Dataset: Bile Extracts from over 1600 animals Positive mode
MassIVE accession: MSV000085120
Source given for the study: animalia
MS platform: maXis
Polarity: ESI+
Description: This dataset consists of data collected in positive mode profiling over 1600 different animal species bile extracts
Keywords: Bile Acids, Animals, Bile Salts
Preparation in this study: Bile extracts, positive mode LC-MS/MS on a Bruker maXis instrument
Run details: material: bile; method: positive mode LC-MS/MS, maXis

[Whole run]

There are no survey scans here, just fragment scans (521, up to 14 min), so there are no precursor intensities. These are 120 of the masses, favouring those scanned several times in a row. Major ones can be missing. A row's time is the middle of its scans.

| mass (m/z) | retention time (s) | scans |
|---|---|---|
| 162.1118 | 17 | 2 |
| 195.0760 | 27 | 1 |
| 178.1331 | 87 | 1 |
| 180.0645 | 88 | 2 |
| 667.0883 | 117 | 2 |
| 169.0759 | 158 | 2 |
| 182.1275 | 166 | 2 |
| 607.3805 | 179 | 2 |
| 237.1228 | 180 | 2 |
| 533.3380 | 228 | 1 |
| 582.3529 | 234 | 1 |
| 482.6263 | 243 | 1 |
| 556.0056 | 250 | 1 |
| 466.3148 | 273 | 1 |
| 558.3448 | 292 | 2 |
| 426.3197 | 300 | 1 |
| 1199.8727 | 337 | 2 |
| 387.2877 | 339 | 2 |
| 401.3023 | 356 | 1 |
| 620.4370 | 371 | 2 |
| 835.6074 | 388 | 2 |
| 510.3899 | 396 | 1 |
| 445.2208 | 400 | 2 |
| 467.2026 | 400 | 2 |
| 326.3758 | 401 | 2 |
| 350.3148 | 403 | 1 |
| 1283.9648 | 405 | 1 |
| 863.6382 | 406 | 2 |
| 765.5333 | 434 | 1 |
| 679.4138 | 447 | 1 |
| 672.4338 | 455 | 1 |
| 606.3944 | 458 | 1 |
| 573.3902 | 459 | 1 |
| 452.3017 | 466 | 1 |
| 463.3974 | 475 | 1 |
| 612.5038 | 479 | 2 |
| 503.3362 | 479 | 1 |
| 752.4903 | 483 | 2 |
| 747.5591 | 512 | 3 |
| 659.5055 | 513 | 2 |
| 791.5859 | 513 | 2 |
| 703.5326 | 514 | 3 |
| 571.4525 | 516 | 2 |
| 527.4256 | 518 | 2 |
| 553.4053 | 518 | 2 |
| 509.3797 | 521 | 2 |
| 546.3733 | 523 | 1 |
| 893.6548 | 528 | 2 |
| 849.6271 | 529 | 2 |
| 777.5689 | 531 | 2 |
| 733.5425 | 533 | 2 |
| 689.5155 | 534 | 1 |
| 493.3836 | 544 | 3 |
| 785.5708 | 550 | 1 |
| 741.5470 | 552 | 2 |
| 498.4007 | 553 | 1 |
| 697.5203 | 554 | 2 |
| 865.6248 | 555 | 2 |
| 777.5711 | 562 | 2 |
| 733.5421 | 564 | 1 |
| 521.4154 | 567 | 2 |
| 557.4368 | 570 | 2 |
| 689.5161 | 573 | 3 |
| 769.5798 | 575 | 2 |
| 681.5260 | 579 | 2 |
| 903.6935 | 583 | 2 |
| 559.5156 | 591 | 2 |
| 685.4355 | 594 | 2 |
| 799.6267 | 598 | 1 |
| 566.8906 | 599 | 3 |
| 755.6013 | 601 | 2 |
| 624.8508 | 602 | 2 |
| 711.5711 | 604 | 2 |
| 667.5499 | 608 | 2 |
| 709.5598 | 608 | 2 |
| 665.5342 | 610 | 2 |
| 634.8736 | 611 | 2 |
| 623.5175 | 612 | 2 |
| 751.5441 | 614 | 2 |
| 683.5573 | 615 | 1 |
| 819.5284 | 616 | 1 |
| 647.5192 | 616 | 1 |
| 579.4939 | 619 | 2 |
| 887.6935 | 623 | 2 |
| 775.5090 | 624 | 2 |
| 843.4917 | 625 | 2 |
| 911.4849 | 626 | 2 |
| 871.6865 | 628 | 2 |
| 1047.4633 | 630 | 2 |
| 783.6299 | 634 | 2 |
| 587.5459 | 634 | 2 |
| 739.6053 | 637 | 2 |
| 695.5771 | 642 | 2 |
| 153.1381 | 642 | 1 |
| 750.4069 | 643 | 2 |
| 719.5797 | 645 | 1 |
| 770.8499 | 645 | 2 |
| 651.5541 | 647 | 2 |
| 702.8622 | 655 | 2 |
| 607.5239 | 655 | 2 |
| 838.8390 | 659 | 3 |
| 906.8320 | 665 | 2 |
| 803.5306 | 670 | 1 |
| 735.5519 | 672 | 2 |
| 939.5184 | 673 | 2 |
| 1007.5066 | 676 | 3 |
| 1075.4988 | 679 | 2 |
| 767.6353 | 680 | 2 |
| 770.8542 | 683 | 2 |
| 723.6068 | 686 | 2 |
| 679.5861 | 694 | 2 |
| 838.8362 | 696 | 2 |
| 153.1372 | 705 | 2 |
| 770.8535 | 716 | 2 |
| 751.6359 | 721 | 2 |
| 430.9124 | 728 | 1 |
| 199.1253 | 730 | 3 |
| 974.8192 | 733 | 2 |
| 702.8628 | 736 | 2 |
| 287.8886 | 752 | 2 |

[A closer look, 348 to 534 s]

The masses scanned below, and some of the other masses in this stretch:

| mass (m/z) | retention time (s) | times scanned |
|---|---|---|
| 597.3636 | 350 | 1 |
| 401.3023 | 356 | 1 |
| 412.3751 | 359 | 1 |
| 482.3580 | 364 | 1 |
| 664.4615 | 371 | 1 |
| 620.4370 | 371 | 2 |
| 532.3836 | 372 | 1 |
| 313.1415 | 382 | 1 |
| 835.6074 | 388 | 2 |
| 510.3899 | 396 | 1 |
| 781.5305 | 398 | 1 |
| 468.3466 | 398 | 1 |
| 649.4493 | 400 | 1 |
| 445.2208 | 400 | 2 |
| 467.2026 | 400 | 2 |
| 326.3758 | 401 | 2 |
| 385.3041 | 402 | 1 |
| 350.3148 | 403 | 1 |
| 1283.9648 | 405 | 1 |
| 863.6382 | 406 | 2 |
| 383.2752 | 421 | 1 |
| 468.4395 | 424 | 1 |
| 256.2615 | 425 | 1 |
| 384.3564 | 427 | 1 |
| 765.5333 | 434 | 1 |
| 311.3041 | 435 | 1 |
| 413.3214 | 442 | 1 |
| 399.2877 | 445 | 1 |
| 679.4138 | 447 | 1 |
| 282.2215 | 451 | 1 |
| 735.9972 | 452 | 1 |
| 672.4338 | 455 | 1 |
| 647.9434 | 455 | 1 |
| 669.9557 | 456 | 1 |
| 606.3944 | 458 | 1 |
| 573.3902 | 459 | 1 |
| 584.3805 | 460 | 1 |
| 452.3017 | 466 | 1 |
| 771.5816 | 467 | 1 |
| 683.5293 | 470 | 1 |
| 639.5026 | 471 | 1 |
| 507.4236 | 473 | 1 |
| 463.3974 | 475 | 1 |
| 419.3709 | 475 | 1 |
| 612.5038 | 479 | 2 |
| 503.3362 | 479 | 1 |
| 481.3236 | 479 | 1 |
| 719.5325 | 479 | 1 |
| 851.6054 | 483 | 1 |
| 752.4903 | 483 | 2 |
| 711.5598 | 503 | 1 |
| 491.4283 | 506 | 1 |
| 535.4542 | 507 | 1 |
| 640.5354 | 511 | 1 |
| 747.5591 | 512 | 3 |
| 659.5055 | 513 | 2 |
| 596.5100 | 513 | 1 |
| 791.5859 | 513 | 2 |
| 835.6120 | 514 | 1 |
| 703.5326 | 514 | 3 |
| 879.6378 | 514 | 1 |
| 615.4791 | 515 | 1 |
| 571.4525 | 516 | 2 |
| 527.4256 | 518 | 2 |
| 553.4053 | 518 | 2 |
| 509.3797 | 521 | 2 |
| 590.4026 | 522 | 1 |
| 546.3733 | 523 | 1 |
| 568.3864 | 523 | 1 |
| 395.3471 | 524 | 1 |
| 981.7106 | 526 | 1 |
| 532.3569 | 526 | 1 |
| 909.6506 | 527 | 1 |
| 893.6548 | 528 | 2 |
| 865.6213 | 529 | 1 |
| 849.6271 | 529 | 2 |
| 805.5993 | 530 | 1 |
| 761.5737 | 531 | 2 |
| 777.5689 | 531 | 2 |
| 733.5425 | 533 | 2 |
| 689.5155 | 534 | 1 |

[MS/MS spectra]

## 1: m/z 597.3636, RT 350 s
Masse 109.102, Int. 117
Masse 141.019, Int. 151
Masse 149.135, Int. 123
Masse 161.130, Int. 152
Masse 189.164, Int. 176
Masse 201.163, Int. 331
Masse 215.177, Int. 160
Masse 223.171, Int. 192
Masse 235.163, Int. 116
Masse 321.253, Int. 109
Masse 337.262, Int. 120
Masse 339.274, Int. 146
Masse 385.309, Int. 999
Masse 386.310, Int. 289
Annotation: Ion formula probably C32H53O10+. (p = 0.86).
Structure candidates for C32H52O10 [M+H]+, most likely first: CCC1C(O)C2C3CCC(C(C)CCC(=O)O)C3(C)CCC2C2(C)CCC(OC3OC(C(=O)O)C(O)C(O)C3O)CC12 (4%); CCOC(=O)CCC(C)C1CCC2C3CCC4CC(OC5OC(C(=O)O)C(O)C(O)C5O)CCC4(C)C3CC(O)C12C (in silico) (4%); CC(CCCCC(=O)O)C1CCC2C3CCC4CC(OC5OC(C(=O)O)C(O)C(O)C5O)CCC4(C)C3CC(O)C12C (in silico) (3%); something else (89%)
Assigned peaks: 385.309 = C26H41O2+; 321.253 = C24H33+; 215.177 = C16H23+; 201.163 = C15H21+; 189.164 = C14H21+; 109.102 = C8H13+

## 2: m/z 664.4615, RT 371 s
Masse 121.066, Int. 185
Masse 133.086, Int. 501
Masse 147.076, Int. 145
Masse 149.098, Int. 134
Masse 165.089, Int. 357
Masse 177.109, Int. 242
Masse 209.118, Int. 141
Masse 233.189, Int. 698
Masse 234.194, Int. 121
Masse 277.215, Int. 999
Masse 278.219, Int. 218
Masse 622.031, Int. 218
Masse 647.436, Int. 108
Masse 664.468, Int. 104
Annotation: Ion C34H66NO11+, likely [M+NH4]+ of C34H62O11; structure open. (p = 0.95).
Structure candidates for C34H62O11 [M+NH4]+, most likely first: Oxtoxynol-10, CC(C)(C)CC(C)(C)c1ccc(OCCOCCOCCOCCOCCOCCOCCOCCOCCOCCO)cc1 (47%); CCCCCCCCc1ccc(OCCOCCOCCOCCOCCOCCOCCOCCOCCOCCO)cc1 (9%); CCCCCC(C)(C)c1ccc(OCCOCCOCCOCCOCCOCCOCCOCCOCCOCCO)cc1 (3%); something else (41%)
Assigned peaks: 664.468 = precursor; 647.436 = C34H63O11+ (NH3 lost); 277.215 = C18H29O2+; 233.189 = C16H25O+; 209.118 = C12H17O3+; 165.089 = C10H13O2+; 133.086 = C6H13O3+; 121.066 = C8H9O+

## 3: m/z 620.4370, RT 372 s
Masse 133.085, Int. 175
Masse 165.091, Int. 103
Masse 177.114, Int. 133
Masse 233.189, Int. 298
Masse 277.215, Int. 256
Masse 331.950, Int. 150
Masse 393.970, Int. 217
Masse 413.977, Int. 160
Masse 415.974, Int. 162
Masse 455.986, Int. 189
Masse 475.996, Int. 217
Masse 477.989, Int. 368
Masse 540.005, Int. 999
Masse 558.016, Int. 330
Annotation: Ion formula C32H62NO10+; adduct and structure open. A better scan would help confirm this. Much of the strong signal is not assigned to this ion.

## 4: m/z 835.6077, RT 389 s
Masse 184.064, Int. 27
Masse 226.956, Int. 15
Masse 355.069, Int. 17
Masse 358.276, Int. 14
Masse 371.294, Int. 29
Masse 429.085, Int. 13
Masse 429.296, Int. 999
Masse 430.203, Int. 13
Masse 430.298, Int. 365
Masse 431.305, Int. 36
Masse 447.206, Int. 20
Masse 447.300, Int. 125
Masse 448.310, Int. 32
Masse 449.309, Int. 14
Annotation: Ion formula probably C50H84NaO8+. (p = 0.69)

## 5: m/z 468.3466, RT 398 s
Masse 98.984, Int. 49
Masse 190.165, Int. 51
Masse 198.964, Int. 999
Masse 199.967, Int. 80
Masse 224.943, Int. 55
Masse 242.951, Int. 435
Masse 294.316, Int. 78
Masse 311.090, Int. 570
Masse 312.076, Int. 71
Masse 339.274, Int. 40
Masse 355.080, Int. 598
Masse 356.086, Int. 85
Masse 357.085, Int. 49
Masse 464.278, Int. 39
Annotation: Ion formula probably C23H51NO6P+. A better scan would help confirm this. Much of the strong signal is not assigned to this ion.

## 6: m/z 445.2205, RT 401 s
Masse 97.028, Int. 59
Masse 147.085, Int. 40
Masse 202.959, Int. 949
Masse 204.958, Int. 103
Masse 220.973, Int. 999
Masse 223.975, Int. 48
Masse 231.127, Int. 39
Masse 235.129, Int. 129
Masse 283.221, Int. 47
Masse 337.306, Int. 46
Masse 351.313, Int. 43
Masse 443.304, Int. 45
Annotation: Likely Docusate, CCCCC(CC)COC(=O)CC(C(=O)OCC(CC)CCCC)S(=O)(=O)O (C20H38O7S, [M+Na]+). (p = 0.88).
Structure candidates for C20H38O7S [M+Na]+, most likely first: Docusate, CCCCC(CC)COC(=O)CC(C(=O)OCC(CC)CCCC)S(=O)(=O)O (88%); something else (12%)
Assigned peaks: 283.221 = C15H32NaO3+; 235.129 = C12H20NaO3+; 97.028 = C5H5O2+

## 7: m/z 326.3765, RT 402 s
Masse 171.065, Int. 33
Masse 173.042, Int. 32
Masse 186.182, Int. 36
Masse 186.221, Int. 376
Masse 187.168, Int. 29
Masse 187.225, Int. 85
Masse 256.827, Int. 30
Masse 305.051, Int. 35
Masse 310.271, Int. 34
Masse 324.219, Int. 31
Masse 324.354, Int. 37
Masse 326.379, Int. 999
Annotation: [M]+ of C22H48N; a weak lead is Didecyl-dimethylammonium, CCCCCCCCCC[N+](C)(C)CCCCCCCCCC or something close to it. (p = 0.55).
Assigned peaks: 326.379 = precursor; 186.221 = C12H28N+

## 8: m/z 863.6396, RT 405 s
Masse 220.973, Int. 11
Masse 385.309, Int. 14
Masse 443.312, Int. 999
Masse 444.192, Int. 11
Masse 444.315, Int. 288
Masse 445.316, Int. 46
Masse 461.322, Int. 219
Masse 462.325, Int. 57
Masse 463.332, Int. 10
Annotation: Ion formula C52H88NaO8+; adduct and structure open. (p = 0.98)

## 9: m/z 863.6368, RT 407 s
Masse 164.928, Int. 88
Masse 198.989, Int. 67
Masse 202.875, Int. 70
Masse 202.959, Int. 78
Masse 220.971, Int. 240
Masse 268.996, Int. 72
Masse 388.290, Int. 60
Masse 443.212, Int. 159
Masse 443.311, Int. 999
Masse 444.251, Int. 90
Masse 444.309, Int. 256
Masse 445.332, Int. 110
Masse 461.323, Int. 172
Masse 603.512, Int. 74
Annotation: Ion formula C52H88NaO8+; adduct and structure open. A better scan would help confirm this. (p = 0.96).
Assigned peaks: 445.332 = C28H45O4+

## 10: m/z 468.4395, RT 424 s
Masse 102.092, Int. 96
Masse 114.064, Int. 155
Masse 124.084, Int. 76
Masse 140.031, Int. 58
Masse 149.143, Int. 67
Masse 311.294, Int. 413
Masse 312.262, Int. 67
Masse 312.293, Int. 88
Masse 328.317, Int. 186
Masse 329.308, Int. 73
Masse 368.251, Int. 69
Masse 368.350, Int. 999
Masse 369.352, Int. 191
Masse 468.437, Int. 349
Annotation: [M+H]+ of C29H57NO3; probably CCCCCCCCCCCCCCCCCC(=O)OCCN1C(C)(C)CC(O)CC1(C)C or a near isomer. (p = 0.73). Class: Fatty Acyls.
Assigned peaks: 468.437 = precursor; 368.350 = C23H46NO2+; 328.317 = C20H42NO2+; 311.294 = C20H39O2+; 102.092 = C5H12NO+

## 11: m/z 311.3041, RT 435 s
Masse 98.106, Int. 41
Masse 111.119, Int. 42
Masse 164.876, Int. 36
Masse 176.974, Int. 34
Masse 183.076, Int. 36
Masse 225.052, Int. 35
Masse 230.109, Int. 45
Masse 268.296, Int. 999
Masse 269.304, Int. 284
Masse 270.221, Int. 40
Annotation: Ion formula probably C19H39N2O+. (p = 0.72).
Assigned peaks: 268.296 = C18H38N+ (HNCO lost)

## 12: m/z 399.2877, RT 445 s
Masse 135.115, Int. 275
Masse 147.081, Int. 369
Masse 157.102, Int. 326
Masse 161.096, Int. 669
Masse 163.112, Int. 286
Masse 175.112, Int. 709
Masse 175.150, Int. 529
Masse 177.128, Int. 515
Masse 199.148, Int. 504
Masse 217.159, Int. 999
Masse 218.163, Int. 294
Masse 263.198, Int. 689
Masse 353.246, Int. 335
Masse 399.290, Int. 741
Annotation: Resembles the [M+H]+ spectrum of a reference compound (CC(CCC(=O)O)C1CCC2C3=CC=C4CC(=O)CCC4(C)C3CCC21C, m/z 371.2581); the precursor differs by +C2H4. (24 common, 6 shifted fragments) That gives C26H38O3 ([M+H]+). The link is tentative.
Assigned peaks: 399.290 = precursor; 353.246 = C24H33O2+ (C2H6O lost); 263.198 = C17H27O2+; 217.159 = C15H21O+; 199.148 = C15H19+; 177.128 = C12H17O+; 175.112 = C12H15O+; 163.112 = C11H15O+; 161.096 = C11H13O+; 157.102 = C12H13+; 147.081 = C10H11O+; 135.115 = C10H15+

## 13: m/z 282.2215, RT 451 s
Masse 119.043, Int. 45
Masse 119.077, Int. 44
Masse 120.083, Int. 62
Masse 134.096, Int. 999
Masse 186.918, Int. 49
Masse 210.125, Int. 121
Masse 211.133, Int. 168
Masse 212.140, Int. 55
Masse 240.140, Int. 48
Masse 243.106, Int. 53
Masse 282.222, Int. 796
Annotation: Ion C20H28N+, likely [M+H]+ of C20H27N; structure open. (p = 0.95).
Structure candidates for C20H27N [M+H]+, most likely first: N-phenyl-4-(2,4,4-trimethylpentan-2-yl)aniline, CC(C)(C)CC(C)(C)c1ccc(Nc2ccccc2)cc1 (32%); DBDPA, CC(C)(C)c1ccc(Nc2ccc(C(C)(C)C)cc2)cc1 (4%); something else (64%)
Assigned peaks: 282.222 = precursor; 210.125 = C15H16N+ (C5H12 lost); 134.096 = C9H12N+

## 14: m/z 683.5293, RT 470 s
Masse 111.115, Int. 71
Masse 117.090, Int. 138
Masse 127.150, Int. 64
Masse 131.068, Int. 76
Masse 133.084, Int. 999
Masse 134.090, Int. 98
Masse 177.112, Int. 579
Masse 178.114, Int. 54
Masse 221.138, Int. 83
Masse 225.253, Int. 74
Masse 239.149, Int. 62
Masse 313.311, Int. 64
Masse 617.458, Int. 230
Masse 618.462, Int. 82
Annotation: [M+H]+ of C36H74O11; a weak lead is CCCCCCCCCCCCCCCCOCCOCCOCCOCCOCCOCCOCCOCCOCCOCCO or something close to it. (p = 0.67). Class: Organooxygen compounds.
Assigned peaks: 617.458 = C34H65O9+; 313.311 = C20H41O2+; 239.149 = C10H23O6+; 221.138 = C10H21O5+; 177.112 = C8H17O4+; 133.084 = C6H13O3+; 131.068 = C6H11O3+; 117.090 = C6H13O2+; 111.115 = C8H15+

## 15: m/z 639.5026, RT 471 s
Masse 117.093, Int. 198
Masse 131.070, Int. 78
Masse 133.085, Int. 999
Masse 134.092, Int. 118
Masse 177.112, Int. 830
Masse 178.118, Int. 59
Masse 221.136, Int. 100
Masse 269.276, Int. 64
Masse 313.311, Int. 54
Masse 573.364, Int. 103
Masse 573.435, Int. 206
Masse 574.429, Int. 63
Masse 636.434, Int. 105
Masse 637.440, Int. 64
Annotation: Ion formula probably C34H71O10+. (p = 0.61).
Structure candidates for C34H70O10 [M+H]+, most likely first: CCCCCCCCCCCCCCCCOCCOCCOCCOCCOCCOCCOCCOCCOCCO (34%); CC(C)(C)OCCCCCCCCCCCCCCOCCOCCOCCOCCOCCOCCOCCOCCO (4%); something else (62%)
Assigned peaks: 573.435 = C32H61O8+; 313.311 = C20H41O2+; 131.070 = C6H11O3+

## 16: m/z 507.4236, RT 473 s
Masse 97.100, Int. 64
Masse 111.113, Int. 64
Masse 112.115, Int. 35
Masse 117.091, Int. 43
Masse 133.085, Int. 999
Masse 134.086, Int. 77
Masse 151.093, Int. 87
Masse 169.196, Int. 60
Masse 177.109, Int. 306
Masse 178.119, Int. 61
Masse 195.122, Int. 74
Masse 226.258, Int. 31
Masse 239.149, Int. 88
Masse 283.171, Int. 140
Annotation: Ion formula probably C28H59O7+. (p = 0.64).
Structure candidates for C28H58O7 [M+H]+, most likely first: CCCCCCCCCCCCCCCCOCCOCCOCCOCCOCCOCCO (40%); something else (60%)
Assigned peaks: 239.149 = C10H23O6+; 195.122 = C8H19O5+; 169.196 = C12H25+; 117.091 = C6H13O2+; 97.100 = C7H13+

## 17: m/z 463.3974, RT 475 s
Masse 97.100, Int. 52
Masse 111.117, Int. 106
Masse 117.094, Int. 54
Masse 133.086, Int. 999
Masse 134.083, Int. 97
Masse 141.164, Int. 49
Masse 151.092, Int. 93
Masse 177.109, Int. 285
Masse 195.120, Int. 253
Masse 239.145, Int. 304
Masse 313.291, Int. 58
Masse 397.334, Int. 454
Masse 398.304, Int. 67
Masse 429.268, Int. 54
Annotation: Ion formula probably C26H55O6+.

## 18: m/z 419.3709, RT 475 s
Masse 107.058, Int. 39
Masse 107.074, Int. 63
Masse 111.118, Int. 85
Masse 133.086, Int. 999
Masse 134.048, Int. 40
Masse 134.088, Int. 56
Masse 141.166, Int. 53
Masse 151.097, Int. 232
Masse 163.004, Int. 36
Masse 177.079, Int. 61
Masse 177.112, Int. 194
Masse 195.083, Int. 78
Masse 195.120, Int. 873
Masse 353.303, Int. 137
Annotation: Ion C24H51O5+, likely [M+H]+ of C24H50O5; structure open. (p = 0.95). Class: Organooxygen compounds.
Structure candidates for C24H50O5 [M+H]+, most likely first: 2-[2-[2-(2-hexadecoxyethoxy)ethoxy]ethoxy]ethanol, CCCCCCCCCCCCCCCCOCCOCCOCCOCCO (46%); something else (54%)
Assigned peaks: 353.303 = C22H41O3+; 195.120 = C8H19O5+; 151.097 = C6H15O4+; 111.118 = C8H15+

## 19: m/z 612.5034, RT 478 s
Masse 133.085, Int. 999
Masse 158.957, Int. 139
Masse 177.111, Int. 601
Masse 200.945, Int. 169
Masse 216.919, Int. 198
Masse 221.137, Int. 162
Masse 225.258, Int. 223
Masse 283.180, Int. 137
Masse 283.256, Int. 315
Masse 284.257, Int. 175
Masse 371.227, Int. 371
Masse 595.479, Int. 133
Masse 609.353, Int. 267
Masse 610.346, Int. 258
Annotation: [M+NH4]+ of C32H66O9; a weak lead is CCCCCCCCCCCCCCCCOCCOCCOCCOCCOCCOCCOCCOCCO or something close to it. (p = 0.67).
Assigned peaks: 595.479 = C32H67O9+ (NH3 lost); 371.227 = C16H35O9+; 284.257 = C17H34NO2+; 225.258 = C16H33+

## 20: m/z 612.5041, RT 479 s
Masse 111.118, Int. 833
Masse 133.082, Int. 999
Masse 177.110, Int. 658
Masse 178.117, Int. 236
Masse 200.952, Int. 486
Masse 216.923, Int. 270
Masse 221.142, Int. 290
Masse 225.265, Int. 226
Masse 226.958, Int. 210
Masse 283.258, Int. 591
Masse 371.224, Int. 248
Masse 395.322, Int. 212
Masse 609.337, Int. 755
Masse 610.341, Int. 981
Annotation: Ion formula probably C32H70NO9+. Much of the strong signal is not assigned to this ion.

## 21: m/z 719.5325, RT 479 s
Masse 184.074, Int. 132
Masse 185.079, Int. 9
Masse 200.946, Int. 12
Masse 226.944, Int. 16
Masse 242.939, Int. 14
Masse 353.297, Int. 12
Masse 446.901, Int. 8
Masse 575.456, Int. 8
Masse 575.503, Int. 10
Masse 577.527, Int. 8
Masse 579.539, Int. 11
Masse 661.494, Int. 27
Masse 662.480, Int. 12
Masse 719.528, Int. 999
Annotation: A weak lead: PC 30:2, C38H72NO8P, [M+NH4]+. (p = 0.61).
Assigned peaks: 719.528 = precursor; 661.494 = C35H70N2O7P+ (C3H6O lost)

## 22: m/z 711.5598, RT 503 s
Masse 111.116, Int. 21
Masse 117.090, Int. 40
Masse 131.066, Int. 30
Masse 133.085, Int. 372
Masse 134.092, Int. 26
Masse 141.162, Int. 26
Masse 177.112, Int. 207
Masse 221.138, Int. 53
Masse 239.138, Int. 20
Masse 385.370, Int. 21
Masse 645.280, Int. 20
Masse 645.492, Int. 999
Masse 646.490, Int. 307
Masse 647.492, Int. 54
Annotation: [M+H]+ of C38H78O11; a weak lead is CCCCCCCCCCCCCCCCCCOCCOCCOCCOCCOCCOCCOCCOCCOCCOCCO or something close to it. (p = 0.50).
Structure candidates for C38H78O11 [M+H]+, most likely first: CCCCCCCCCCCCCCCCCCOCCOCCOCCOCCOCCOCCOCCOCCOCCOCCO (40%); CCCCCCCCCC(CCCCCCCC)OCCOCCOCCOCCOCCOCCOCCOCCOCCOCCO (5%); something else (55%)
Assigned peaks: 645.492 = C36H69O9+; 117.090 = C6H13O2+

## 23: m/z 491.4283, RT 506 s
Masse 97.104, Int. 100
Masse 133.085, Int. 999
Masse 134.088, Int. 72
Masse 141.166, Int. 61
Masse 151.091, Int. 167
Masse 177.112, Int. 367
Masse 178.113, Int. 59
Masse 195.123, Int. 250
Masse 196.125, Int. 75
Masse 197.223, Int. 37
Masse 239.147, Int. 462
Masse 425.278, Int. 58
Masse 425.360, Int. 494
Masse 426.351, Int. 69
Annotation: Ion C28H59O6+, likely [M+H]+ of C28H58O6; structure open. (p = 0.91).
Structure candidates for C28H58O6 [M+H]+, most likely first: 2-[2-[2-[2-(2-octadecoxyethoxy)ethoxy]ethoxy]ethoxy]ethanol, CCCCCCCCCCCCCCCCCCOCCOCCOCCOCCOCCO (43%); something else (57%)
Assigned peaks: 425.360 = C26H49O4+; 239.147 = C10H23O6+; 195.123 = C8H19O5+

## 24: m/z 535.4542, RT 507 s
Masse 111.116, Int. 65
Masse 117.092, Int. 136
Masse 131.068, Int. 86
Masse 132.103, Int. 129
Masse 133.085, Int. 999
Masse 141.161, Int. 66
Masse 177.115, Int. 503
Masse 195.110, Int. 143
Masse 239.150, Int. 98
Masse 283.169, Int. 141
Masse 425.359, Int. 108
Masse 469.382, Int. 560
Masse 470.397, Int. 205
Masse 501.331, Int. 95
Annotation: Low-mass fragments fit 111.116 C8H15+.

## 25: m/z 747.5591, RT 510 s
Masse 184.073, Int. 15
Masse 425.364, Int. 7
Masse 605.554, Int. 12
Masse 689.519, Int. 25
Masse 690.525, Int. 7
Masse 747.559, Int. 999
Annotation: Likely the lipid PC 32:2 (C40H76NO8P, [M+NH4]+). A better scan would help confirm this. (p = 0.70).
Assigned peaks: 747.559 = precursor; 689.519 = C37H74N2O7P+ (C3H6O lost); 184.073 = C5H15NO4P+

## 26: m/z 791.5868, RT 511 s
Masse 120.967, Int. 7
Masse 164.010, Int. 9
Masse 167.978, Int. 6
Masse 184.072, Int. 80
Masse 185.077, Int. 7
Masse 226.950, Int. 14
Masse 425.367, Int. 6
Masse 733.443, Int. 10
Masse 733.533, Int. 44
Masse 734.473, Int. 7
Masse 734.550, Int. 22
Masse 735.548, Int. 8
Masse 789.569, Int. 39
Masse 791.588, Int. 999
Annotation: A weak lead: PC 34:2;O, C42H80NO9P, [M+NH4]+. This ion alone may not settle the call. (p = 0.67).
Assigned peaks: 791.588 = precursor; 733.533 = C40H78O9P+ (C2H6N2 lost); 184.072 = C5H15NO4P+; 164.010 = C4H7NO4P+; 120.967 = C2H2O4P+

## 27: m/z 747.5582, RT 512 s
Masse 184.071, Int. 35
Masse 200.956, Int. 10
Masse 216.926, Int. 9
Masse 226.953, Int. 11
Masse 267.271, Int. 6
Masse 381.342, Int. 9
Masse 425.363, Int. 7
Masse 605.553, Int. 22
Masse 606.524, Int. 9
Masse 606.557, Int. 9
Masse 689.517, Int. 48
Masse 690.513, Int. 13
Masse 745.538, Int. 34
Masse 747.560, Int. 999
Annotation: A weak lead: PC 32:2, C40H76NO8P, [M+NH4]+. A better scan would help confirm this. (p = 0.63).
Assigned peaks: 747.560 = precursor; 689.517 = C37H74N2O7P+ (C3H6O lost); 184.071 = C5H15NO4P+

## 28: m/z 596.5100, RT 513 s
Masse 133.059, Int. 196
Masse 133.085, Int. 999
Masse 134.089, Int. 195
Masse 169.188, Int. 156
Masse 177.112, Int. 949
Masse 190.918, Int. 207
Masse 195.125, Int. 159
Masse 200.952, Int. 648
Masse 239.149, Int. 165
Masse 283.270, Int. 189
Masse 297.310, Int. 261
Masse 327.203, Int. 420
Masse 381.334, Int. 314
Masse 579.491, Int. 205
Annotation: Ion formula probably C32H70NO8+.

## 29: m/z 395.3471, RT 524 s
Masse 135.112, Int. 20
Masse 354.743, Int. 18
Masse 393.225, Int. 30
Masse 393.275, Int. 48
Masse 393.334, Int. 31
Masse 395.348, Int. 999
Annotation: Ion formula probably C28H44N+. The selected precursor is its M+1 isotope peak.

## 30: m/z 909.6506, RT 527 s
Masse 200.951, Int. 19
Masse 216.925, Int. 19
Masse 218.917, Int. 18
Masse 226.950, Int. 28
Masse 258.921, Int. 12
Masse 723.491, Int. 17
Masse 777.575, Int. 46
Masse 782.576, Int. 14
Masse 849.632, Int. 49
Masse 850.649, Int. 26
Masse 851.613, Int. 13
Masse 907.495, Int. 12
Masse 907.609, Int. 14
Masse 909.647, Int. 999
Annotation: Neutral losses: C2H4O2 to 849.632.

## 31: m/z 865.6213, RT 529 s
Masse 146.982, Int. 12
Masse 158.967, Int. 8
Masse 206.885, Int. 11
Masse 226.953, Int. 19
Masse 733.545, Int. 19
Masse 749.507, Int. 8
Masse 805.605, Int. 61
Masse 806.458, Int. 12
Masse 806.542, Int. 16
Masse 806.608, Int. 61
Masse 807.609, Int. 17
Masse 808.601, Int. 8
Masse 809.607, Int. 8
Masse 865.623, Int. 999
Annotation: Neutral losses: C3H9N to 806.542, C2H4O2 to 805.605.

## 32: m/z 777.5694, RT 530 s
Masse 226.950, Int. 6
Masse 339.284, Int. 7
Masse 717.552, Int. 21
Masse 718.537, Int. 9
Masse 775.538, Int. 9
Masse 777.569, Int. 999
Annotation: Ion formula probably C46H82O7P+. This ion alone may not settle the call.

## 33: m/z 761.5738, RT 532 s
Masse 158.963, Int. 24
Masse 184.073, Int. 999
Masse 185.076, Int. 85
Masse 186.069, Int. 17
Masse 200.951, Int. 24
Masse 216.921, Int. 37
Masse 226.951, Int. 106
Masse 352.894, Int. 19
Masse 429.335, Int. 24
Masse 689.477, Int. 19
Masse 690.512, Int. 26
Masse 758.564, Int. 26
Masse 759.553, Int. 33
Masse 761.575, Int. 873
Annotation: Ion formula probably C41H82N2O8P+. This ion alone may not settle the call. (p = 0.82)

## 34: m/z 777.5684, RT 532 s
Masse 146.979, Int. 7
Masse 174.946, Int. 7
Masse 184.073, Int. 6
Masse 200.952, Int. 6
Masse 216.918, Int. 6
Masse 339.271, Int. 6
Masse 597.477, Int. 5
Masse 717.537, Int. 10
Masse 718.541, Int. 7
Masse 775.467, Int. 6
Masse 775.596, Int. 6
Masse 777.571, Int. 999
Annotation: Ion formula probably C45H79NO7P+. The selected precursor is its M+1 isotope peak.

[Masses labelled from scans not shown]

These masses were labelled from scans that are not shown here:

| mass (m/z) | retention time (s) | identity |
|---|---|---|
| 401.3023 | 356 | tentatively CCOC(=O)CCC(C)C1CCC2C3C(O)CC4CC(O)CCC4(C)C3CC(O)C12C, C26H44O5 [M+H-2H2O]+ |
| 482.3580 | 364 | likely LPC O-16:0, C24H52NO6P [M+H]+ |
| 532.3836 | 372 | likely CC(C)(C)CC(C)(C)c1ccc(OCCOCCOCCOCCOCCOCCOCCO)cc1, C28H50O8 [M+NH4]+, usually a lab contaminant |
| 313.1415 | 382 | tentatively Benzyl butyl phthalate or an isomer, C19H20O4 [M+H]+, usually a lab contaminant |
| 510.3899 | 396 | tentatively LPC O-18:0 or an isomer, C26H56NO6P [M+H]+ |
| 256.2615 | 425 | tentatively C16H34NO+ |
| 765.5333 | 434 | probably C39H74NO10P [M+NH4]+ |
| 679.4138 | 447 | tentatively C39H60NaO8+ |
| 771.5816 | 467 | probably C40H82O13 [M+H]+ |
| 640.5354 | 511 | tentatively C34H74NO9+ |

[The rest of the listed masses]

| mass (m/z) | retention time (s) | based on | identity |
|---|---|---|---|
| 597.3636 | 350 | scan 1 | tentatively C32H53O10+ |
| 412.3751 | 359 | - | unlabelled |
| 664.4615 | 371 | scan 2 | probably C34H62O11 [M+NH4]+ |
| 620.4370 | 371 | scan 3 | probably C32H62NO10+ (the spectrum may be mixed) |
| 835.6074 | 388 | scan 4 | tentatively C50H84NaO8+ |
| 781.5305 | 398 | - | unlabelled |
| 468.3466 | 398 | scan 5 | tentatively C23H51NO6P+ (the spectrum may be mixed) |
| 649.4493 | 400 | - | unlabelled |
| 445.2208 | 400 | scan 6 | likely Docusate, C20H38O7S [M+Na]+, usually a lab contaminant |
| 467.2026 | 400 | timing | probably [M+2Na-H]+ of the molecule that gives 445.2208 (likely Docusate), usually a lab contaminant |
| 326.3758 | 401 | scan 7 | tentatively Didecyl-dimethylammonium or an isomer, C22H48N [M]+, usually a lab contaminant |
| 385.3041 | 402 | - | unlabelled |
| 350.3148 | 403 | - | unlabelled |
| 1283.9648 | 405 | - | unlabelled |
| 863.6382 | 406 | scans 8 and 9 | C52H88NaO8+ |
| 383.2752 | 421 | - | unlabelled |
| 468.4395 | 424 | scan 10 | likely CCCCCCCCCCCCCCCCCC(=O)OCCN1C(C)(C)CC(O)CC1(C)C or an isomer, C29H57NO3 [M+H]+, usually a lab contaminant |
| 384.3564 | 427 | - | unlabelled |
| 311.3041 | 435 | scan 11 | tentatively C19H39N2O+ |
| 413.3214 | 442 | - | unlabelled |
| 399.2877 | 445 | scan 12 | probably C26H38O3 [M+H]+ |
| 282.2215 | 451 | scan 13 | probably C20H27N [M+H]+ |
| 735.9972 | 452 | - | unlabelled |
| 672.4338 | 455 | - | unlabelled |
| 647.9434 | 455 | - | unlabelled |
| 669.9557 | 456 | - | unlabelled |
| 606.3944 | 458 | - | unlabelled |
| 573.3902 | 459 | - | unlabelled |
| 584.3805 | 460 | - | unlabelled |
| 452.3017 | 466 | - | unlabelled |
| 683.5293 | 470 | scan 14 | tentatively CCCCCCCCCCCCCCCCOCCOCCOCCOCCOCCOCCOCCOCCOCCOCCO or an isomer, C36H74O11 [M+H]+, usually a lab contaminant |
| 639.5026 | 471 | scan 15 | tentatively C34H71O10+ |
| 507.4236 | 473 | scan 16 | tentatively C28H59O7+ |
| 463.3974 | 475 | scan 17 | tentatively C26H55O6+ |
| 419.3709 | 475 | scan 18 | probably C24H50O5 [M+H]+ |
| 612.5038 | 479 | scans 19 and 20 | tentatively CCCCCCCCCCCCCCCCOCCOCCOCCOCCOCCOCCOCCOCCO or an isomer, C32H66O9 [M+NH4]+, usually a lab contaminant |
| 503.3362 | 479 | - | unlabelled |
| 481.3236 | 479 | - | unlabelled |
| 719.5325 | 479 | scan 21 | tentatively PC 30:2, C38H72NO8P [M+NH4]+ |
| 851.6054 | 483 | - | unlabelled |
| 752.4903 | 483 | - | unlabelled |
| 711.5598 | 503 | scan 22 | tentatively CCCCCCCCCCCCCCCCCCOCCOCCOCCOCCOCCOCCOCCOCCOCCOCCO or an isomer, C38H78O11 [M+H]+, usually a lab contaminant |
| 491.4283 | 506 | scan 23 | probably C28H58O6 [M+H]+ |
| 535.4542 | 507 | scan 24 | unlabelled |
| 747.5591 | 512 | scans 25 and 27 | likely PC 32:2, C40H76NO8P [M+NH4]+ |
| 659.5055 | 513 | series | probably a PEG-type polymer or detergent, one of a series 44.026 Da apart in neutral mass |
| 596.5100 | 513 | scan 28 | tentatively C32H70NO8+ |
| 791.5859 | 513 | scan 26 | tentatively PC 34:2;O, C42H80NO9P [M+NH4]+ |
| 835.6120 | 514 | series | probably a PEG-type polymer or detergent, one of a series 44.026 Da apart in neutral mass |
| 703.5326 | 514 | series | probably a PEG-type polymer or detergent, one of a series 44.026 Da apart in neutral mass |
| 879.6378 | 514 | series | probably a PEG-type polymer or detergent, one of a series 44.026 Da apart in neutral mass |
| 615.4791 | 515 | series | probably a PEG-type polymer or detergent, one of a series 44.026 Da apart in neutral mass |
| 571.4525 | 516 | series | probably a PEG-type polymer or detergent, one of a series 44.026 Da apart in neutral mass |
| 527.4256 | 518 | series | probably a PEG-type polymer or detergent, one of a series 44.026 Da apart in neutral mass |
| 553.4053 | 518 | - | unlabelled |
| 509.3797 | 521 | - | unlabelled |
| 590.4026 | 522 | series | probably a PEG-type polymer or detergent, one of a series 44.026 Da apart in neutral mass |
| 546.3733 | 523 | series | probably a PEG-type polymer or detergent, one of a series 44.026 Da apart in neutral mass |
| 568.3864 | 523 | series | probably a PEG-type polymer or detergent, one of a series 44.026 Da apart in neutral mass |
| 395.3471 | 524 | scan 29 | perhaps an isotope peak of C28H44N+ |
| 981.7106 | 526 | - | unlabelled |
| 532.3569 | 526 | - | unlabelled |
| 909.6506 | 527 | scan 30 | unlabelled |
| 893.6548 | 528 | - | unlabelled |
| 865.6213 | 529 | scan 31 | unlabelled |
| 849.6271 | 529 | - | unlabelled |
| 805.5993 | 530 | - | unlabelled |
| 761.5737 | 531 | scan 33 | tentatively C41H82N2O8P+ |
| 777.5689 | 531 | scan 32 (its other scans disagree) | tentatively C46H82O7P+ |
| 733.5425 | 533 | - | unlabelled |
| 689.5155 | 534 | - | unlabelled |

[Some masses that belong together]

- At 400 s, 2 masses probably come from one molecule, likely Docusate (C20H38O7S), usually a lab contaminant: 445.2208 [M+Na]+ and 467.2026 [M+2Na-H]+.